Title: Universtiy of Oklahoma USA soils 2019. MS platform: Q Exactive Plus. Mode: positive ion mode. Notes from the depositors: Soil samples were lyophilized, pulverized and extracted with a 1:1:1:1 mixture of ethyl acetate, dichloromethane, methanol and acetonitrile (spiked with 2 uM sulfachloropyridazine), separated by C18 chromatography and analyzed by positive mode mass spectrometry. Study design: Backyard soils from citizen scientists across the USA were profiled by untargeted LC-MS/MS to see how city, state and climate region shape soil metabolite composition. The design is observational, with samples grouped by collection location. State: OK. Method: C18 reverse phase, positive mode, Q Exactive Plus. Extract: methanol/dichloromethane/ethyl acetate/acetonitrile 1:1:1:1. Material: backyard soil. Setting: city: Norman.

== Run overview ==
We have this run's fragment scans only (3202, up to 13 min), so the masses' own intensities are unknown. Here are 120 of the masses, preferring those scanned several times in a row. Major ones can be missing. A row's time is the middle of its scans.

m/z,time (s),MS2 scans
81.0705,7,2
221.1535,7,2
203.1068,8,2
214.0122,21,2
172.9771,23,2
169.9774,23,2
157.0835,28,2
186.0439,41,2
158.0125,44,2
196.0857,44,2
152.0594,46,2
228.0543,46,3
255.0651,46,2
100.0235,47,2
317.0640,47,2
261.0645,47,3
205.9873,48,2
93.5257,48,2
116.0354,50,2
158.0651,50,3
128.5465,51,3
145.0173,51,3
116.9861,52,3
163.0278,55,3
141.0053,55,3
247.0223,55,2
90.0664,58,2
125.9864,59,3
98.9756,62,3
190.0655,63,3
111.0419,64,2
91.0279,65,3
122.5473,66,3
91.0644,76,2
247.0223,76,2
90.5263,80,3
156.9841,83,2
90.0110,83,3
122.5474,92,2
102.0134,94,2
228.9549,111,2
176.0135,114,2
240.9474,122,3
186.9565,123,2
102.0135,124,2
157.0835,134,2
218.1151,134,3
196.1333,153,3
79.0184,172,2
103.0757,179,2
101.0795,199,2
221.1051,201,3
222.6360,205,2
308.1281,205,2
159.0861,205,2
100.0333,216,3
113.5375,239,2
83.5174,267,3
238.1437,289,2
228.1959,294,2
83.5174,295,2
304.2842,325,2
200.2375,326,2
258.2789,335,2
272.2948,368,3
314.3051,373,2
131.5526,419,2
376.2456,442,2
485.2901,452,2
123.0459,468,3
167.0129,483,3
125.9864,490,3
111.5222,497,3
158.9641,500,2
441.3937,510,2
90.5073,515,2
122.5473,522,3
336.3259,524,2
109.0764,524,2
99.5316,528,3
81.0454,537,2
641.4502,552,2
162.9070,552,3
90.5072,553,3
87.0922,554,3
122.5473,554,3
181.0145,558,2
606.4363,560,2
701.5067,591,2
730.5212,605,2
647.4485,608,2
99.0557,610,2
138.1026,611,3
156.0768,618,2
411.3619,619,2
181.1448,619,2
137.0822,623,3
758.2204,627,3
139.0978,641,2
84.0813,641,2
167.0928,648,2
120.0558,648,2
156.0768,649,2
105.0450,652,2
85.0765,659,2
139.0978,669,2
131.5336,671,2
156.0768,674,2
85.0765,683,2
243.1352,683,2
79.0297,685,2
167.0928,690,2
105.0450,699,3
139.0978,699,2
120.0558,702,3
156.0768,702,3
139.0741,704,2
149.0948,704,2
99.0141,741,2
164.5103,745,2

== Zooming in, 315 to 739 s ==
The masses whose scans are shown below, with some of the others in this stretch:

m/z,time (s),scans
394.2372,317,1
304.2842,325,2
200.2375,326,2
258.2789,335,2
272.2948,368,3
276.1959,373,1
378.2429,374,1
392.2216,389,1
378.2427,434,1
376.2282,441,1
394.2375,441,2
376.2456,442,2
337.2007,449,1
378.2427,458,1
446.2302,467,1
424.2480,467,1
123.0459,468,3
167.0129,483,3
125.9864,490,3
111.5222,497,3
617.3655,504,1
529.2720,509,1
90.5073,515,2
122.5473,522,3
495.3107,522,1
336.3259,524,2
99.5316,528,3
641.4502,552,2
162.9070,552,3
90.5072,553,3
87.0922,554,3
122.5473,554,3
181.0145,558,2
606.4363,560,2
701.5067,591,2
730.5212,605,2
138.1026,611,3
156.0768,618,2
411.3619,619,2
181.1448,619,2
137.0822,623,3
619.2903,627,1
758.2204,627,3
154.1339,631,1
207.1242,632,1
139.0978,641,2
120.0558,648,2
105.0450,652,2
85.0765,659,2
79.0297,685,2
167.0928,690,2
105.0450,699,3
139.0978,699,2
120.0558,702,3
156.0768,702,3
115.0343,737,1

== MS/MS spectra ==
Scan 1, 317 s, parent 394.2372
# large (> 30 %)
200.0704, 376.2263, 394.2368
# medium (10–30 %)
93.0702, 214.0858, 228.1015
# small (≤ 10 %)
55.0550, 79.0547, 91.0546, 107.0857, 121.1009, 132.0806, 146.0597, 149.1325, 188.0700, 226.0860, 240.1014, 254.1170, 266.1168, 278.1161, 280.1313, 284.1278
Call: Likely formula C25H31NO3 ([M+H]+, ion C25H32NO3+).
Annotated peaks: 79.0547: C6H7+ | 91.0546: C7H7+ | 93.0702: C7H9+ | 107.0857: C8H11+ | 149.1325: C11H17+ | 188.0700: C11H10NO2+ | 200.0704: C12H10NO2+ (C13H22O lost) | 214.0858: C13H12NO2+ (C12H20O lost) | 228.1015: C14H14NO2+ (C11H18O lost) | 240.1014: C15H14NO2+ (C10H18O lost) | 266.1168: C17H16NO2+ (C8H16O lost) | 284.1278: C17H18NO3+ (C8H14 lost) | 376.2263: C25H30NO2+ (H2O lost) | 394.2368: precursor

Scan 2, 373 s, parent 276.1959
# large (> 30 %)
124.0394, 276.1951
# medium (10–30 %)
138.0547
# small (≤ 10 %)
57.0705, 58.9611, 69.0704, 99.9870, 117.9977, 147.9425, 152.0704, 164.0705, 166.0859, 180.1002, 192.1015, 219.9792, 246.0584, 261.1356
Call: Likely formula C17H25NO2 ([M+H]+, ion C17H26NO2+).
Candidates for C17H25NO2 [M+H]+, with the chance of each: 0.20 CCC1Oc2cc[nH]c(=O)c2C2C(C)CC(C)CC12C | 0.09 CC1CC(C)C2c3c(ccn(O)c3=O)CC(C)C2(C)C1 | 0.71 not listed
Annotated peaks: 57.0705: C4H9+ | 69.0704: C5H9+ | 124.0394: C6H6NO2+ (C11H20 lost) | 138.0547: C7H8NO2+ (C10H18 lost) | 152.0704: C8H10NO2+ (C9H16 lost) | 164.0705: C9H10NO2+ (C8H16 lost) | 166.0859: C9H12NO2+ (C8H14 lost) | 192.1015: C11H14NO2+ (C6H12 lost) | 276.1951: precursor

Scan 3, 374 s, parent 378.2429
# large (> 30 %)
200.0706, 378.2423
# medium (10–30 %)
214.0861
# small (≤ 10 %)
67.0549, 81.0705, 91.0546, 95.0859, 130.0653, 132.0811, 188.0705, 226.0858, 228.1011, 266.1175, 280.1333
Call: Likely formula C25H31NO2 ([M+H]+, ion C25H32NO2+).
Annotated peaks: 200.0706: C12H10NO2+ (C13H22 lost) | 214.0861: C13H12NO2+ (C12H20 lost) | 226.0858: C14H12NO2+ (C11H20 lost) | 280.1333: C18H18NO2+ (C7H14 lost) | 378.2423: precursor

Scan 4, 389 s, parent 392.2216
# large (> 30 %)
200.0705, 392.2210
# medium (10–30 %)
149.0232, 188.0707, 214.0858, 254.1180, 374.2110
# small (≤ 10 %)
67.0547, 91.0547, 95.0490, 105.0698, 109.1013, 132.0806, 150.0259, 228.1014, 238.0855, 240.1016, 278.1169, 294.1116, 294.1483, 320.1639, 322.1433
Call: Ion formula probably C25H30NO3+.
Annotated peaks: 91.0547: C7H7+ | 95.0490: C6H7O+ | 149.0232: C8H5O3+ | 188.0707: C11H10NO2+ | 200.0705: C12H10NO2+ (C13H20O lost) | 214.0858: C13H12NO2+ (C12H18O lost) | 228.1014: C14H14NO2+ (C11H16O lost) | 240.1016: C15H14NO2+ (C10H16O lost) | 254.1180: C16H16NO2+ (C9H14O lost) | 278.1169: C18H16NO2+ (C7H14O lost) | 294.1116: C18H16NO3+ (C7H14 lost) | 294.1483: C19H20NO2+ (C6H10O lost) | 320.1639: C21H22NO2+ (C4H8O lost) | 322.1433: C20H20NO3+ (C5H10 lost) | 374.2110: C25H28NO2+ (H2O lost) | 392.2210: precursor

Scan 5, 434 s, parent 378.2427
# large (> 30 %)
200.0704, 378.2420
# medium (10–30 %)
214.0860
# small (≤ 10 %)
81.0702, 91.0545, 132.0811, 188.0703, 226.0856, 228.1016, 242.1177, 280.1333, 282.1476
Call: Likely formula C25H31NO2 ([M+H]+, ion C25H32NO2+).
Annotated peaks: 200.0704: C12H10NO2+ (C13H22 lost) | 214.0860: C13H12NO2+ (C12H20 lost) | 226.0856: C14H12NO2+ (C11H20 lost) | 378.2420: precursor

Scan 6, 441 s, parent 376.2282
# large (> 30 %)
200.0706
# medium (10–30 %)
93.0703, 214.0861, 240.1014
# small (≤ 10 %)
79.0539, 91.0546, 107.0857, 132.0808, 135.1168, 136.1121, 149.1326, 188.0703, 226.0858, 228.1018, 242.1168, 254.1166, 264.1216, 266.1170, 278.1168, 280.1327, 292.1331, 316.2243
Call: Tentative formulas, best first: C25H30NO2+ 0.68. Assuming C25H30NO2+: assigned product ions: 292.1331 C19H18NO2+, 278.1168 C18H16NO2+, 266.1170 C17H16NO2+, 242.1168 C15H16NO2+, 240.1014 C15H14NO2+, 228.1018 C14H14NO2+, 226.0858 C14H12NO2+, 214.0861 C13H12NO2+, 200.0706 C12H10NO2+, 107.0857 C8H11+, 93.0703 C7H9+, 91.0546 C7H7+, 79.0539 C6H7+.

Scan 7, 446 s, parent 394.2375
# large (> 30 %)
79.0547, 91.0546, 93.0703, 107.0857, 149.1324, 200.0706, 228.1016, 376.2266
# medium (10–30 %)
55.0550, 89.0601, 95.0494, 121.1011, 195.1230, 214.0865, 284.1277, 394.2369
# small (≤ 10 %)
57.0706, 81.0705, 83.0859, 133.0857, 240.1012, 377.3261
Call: Likely formula C25H31NO3 ([M+H]+, ion C25H32NO3+).
Annotated peaks: 55.0550: C4H7+ | 57.0706: C4H9+ | 79.0547: C6H7+ | 81.0705: C6H9+ | 83.0859: C6H11+ | 91.0546: C7H7+ | 93.0703: C7H9+ | 95.0494: C6H7O+ | 107.0857: C8H11+ | 121.1011: C9H13+ | 149.1324: C11H17+ | 200.0706: C12H10NO2+ (C13H22O lost) | 214.0865: C13H12NO2+ (C12H20O lost) | 228.1016: C14H14NO2+ (C11H18O lost) | 240.1012: C15H14NO2+ (C10H18O lost) | 284.1277: C17H18NO3+ (C8H14 lost) | 376.2266: C25H30NO2+ (H2O lost) | 394.2369: precursor

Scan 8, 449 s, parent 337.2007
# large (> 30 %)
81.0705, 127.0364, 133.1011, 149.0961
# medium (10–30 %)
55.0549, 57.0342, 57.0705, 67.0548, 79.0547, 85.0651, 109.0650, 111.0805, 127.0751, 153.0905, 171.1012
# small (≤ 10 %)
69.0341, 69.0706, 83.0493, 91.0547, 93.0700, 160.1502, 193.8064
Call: Likely formula C19H28O5 ([M+H]+, ion C19H29O5+).
Annotated peaks: 55.0549: C4H7+ | 57.0342: C3H5O+ | 57.0705: C4H9+ | 67.0548: C5H7+ | 69.0341: C4H5O+ | 69.0706: C5H9+ | 79.0547: C6H7+ | 81.0705: C6H9+ | 83.0493: C5H7O+ | 85.0651: C5H9O+ | 91.0547: C7H7+ | 93.0700: C7H9+ | 109.0650: C7H9O+ | 111.0805: C7H11O+ | 127.0751: C7H11O2+ | 133.1011: C10H13+ | 149.0961: C10H13O+ (C9H16O4 lost) | 153.0905: C9H13O2+ (C10H16O3 lost) | 171.1012: C9H15O3+ (C10H14O2 lost)

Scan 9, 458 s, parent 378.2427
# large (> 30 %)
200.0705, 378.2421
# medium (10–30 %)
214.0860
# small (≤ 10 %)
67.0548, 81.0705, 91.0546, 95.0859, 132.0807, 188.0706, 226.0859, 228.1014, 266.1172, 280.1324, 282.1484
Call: Likely formula C25H31NO2 ([M+H]+, ion C25H32NO2+).
Annotated peaks: 200.0705: C12H10NO2+ (C13H22 lost) | 214.0860: C13H12NO2+ (C12H20 lost) | 226.0859: C14H12NO2+ (C11H20 lost) | 280.1324: C18H18NO2+ (C7H14 lost) | 378.2421: precursor

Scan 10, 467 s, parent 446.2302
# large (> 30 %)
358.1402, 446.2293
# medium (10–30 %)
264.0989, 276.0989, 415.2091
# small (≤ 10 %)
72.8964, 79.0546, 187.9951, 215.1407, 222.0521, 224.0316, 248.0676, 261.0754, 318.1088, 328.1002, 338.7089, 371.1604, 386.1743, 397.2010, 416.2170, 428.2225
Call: Likely formula C26H33NO4 ([M+Na]+, ion C26H33NNaO4+). Another ion of the same compound would help confirm this.
Annotated peaks: 215.1407: C13H20NaO+ | 222.0521: C12H9NNaO2+ | 224.0316: C11H7NNaO3+ | 248.0676: C14H11NNaO2+ (C12H22O2 lost) | 264.0989: C15H15NNaO2+ (C11H18O2 lost) | 276.0989: C16H15NNaO2+ (C10H18O2 lost) | 318.1088: C18H17NNaO3+ (C8H16O lost) | 358.1402: C21H21NNaO3+ (C5H12O lost) | 386.1743: C23H25NNaO3+ (C3H8O lost) | 428.2225: C26H31NNaO3+ (H2O lost) | 446.2293: precursor

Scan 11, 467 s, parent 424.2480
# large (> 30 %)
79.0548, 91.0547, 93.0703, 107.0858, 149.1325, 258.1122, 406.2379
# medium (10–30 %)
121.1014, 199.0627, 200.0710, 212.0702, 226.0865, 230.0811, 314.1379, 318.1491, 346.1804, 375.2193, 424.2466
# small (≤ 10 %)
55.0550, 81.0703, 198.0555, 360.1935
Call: Comes out with scan 10, and the two masses fit one molecule, C26H33NO4, as [M+Na]+ there and [M+H]+ here. So this ion is probably C26H34NO4+.
Annotated peaks: 55.0550: C4H7+ | 79.0548: C6H7+ | 81.0703: C6H9+ | 91.0547: C7H7+ | 93.0703: C7H9+ | 107.0858: C8H11+ | 121.1014: C9H13+ | 149.1325: C11H17+ | 198.0555: C12H8NO2+ | 199.0627: C12H9NO2+• | 200.0710: C12H10NO2+ | 212.0702: C13H10NO2+ | 226.0865: C14H12NO2+ (C12H22O2 lost) | 230.0811: C13H12NO3+ (C13H22O lost) | 258.1122: C15H16NO3+ (C11H18O lost) | 314.1379: C18H20NO4+ (C8H14 lost) | 346.1804: C23H24NO2+ | 375.2193: C25H29NO2+• | 406.2379: C26H32NO3+ (H2O lost) | 424.2466: precursor

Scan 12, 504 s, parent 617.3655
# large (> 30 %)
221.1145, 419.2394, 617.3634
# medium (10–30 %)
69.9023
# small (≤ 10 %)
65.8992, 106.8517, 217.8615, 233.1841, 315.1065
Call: Likely formula C33H54O9 ([M+Na]+, ion C33H54NaO9+). Another ion of the same compound would help confirm this.
Annotated peaks: 221.1145: C11H18NaO3+ | 419.2394: C22H36NaO6+ (C11H18O3 lost) | 617.3634: precursor

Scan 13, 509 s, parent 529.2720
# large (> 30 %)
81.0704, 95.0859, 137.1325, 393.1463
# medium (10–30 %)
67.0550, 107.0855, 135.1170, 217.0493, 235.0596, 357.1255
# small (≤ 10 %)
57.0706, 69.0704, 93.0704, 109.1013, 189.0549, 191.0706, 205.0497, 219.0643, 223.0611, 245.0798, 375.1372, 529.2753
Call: Tentative formulas, best first: C30H42O6P+ 0.22. Fragments with one fitting formula: 137.1325 C10H17+, 135.1170 C10H15+, 109.1013 C8H13+, 107.0855 C8H11+, 95.0859 C7H11+, 93.0704 C7H9+, 81.0704 C6H9+, 67.0550 C5H7+, 57.0706 C4H9+.

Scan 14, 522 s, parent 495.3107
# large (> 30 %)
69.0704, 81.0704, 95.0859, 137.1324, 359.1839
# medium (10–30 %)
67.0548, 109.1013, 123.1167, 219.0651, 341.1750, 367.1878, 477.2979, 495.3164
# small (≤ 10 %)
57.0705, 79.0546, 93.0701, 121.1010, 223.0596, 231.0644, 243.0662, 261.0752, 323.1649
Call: Ion formula probably C31H43O5+.
Annotated peaks: 67.0548: C5H7+ | 69.0704: C5H9+ | 79.0546: C6H7+ | 81.0704: C6H9+ | 95.0859: C7H11+ | 109.1013: C8H13+ | 123.1167: C9H15+ | 137.1324: C10H17+ | 219.0651: C12H11O4+ | 223.0596: C11H11O5+ | 231.0644: C13H11O4+ | 243.0662: C14H11O4+ | 261.0752: C14H13O5+ | 323.1649: C21H23O3+ (C10H20O2 lost) | 341.1750: C21H25O4+ (C10H18O lost) | 359.1839: C21H27O5+ (C10H16 lost) | 477.2979: C31H41O4+ (H2O lost) | 495.3164: precursor

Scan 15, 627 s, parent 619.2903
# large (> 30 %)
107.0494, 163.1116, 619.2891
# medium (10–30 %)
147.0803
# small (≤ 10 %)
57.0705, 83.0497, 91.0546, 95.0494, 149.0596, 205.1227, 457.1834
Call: Tentative formulas, best first: C36H43O9+ 0.24; C29H48O12P+ 0.13. Fragments with one fitting formula: 83.0497 C5H7O+.

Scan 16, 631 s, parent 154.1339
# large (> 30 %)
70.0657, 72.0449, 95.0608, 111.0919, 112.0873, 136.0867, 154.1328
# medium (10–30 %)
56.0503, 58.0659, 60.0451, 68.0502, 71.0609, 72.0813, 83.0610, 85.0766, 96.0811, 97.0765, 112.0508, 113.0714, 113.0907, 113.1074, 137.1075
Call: Composition C8H16N3+; not identified further.
Annotated peaks: 56.0503: C3H6N+ (C5H10N2 lost) | 58.0659: C3H8N+ (C5H8N2 lost) | 68.0502: C4H6N+ (C4H10N2 lost) | 70.0657: C4H8N+ (C4H8N2 lost) | 71.0609: C3H7N2+ (C5H9N lost) | 72.0813: C4H10N+ (C4H6N2 lost) | 83.0610: C4H7N2+ (C4H9N lost) | 85.0766: C4H9N2+ (C4H7N lost) | 95.0608: C5H7N2+ (C3H9N lost) | 96.0811: C6H10N+ (C2H6N2 lost) | 97.0765: C5H9N2+ (C3H7N lost) | 111.0919: C6H11N2+ (C2H5N lost) | 112.0873: C5H10N3+ (C3H6 lost) | 113.1074: C6H13N2+ (C2H3N lost) | 137.1075: C8H13N2+ (NH3 lost) | 154.1328: precursor

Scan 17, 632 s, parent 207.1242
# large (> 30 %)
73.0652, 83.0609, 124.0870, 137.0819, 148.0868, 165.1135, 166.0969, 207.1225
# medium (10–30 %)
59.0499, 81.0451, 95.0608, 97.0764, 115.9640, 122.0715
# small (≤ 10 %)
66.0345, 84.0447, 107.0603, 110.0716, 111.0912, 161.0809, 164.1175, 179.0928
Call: Level 3: C10H11N3O | [M+NH4]+ | C(=O)(c1cccnc1)N1N=CCC1C or isomer Alternative with the same formula: Azolimine (Cn1c(O)cn(-c2ccccc2)c1=N).
Annotated peaks: 66.0345: C4H4N+ (C6H11N3O lost) | 83.0609: C4H7N2+ (C6H8N2O lost) | 84.0447: C4H6NO+ (C6H9N3 lost) | 124.0870: C6H10N3+ (C4H5NO lost) | 148.0868: C8H10N3+ (C2H5NO lost) | 165.1135: C8H13N4+ (C2H2O lost) | 166.0969: C8H12N3O+ (C2H3N lost) | 207.1225: precursor

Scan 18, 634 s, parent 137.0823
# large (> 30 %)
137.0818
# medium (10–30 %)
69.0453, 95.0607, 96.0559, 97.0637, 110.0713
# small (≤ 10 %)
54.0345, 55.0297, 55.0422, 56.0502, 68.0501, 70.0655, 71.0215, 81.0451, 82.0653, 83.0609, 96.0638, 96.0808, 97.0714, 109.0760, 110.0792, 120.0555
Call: Composition C6H9N4+; not identified further.
Annotated peaks: 54.0345: C3H4N+ (C3H5N3 lost) | 55.0297: C2H3N2+ (C4H6N2 lost) | 56.0502: C3H6N+ (C3H3N3 lost) | 68.0501: C4H6N+ (C2H3N3 lost) | 69.0453: C3H5N2+ (C3H4N2 lost) | 70.0655: C4H8N+ (C2HN3 lost) | 81.0451: C4H5N2+ (C2H4N2 lost) | 82.0653: C5H8N+ (CHN3 lost) | 83.0609: C4H7N2+ (C2H2N2 lost) | 95.0607: C5H7N2+ (CH2N2 lost) | 96.0559: C4H6N3+ (C2H3N lost) | 110.0713: C5H8N3+ (HCN lost) | 120.0555: C6H6N3+ (NH3 lost) | 137.0818: precursor

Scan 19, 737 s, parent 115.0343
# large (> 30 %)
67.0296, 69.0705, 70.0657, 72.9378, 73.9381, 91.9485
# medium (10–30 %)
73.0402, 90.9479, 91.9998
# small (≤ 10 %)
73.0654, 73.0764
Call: Fragments with one fitting formula: 67.0296 C3H3N2+.

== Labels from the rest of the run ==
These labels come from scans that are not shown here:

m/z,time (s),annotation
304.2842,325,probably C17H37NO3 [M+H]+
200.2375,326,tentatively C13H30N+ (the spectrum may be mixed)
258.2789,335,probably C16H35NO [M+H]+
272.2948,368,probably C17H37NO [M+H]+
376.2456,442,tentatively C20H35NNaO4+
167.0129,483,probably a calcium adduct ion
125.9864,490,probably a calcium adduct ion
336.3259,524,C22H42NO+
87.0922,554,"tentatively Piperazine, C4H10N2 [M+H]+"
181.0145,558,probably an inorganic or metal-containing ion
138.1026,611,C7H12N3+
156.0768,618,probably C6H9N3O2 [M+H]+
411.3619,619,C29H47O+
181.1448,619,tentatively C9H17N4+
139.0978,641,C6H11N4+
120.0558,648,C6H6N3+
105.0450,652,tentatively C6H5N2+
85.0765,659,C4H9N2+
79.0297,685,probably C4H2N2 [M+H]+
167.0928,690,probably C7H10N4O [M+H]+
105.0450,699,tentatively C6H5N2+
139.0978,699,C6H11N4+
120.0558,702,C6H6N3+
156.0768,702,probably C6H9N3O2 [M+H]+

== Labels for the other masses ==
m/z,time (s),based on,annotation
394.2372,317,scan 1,probably C25H31NO3 [M+H]+
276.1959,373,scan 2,probably C17H25NO2 [M+H]+
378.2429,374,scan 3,probably C25H31NO2 [M+H]+
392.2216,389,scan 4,tentatively C25H30NO3+
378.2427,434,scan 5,probably C25H31NO2 [M+H]+
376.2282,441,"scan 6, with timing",probably [M+H-H2O]+ of the molecule that gives 394.2375 (C25H31NO3)
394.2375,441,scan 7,probably C25H31NO3 [M+H]+
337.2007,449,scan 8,probably C19H28O5 [M+H]+
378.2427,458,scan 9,probably C25H31NO2 [M+H]+
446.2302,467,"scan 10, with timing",probably [M+Na]+ of the molecule that gives 424.2480 (C26H33NO4)
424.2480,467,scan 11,probably C26H33NO4 [M+H]+
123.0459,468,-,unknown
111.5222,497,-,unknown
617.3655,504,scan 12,probably C33H54O9 [M+Na]+
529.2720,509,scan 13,unknown
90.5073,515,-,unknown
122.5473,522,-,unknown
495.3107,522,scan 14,tentatively C31H43O5+
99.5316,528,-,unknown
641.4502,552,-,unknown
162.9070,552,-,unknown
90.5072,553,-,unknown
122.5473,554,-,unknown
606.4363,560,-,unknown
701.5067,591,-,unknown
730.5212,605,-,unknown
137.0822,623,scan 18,C6H9N4+
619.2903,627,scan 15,unknown
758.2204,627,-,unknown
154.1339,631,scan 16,C8H16N3+
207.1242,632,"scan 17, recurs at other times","tentatively CC1CC=NN1C(=O)c1cccnc1 or an isomer, C10H11N3O [M+NH4]+ (perhaps background, or a peak's tail)"
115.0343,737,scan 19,unknown

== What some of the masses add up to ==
- At 441 s, 2 masses probably come from one molecule, C25H31NO3: 394.2375 [M+H]+ and 376.2282 [M+H-H2O]+.
- At 467 s, 2 masses probably come from one molecule, C26H33NO4: 424.2480 [M+H]+ and 446.2302 [M+Na]+.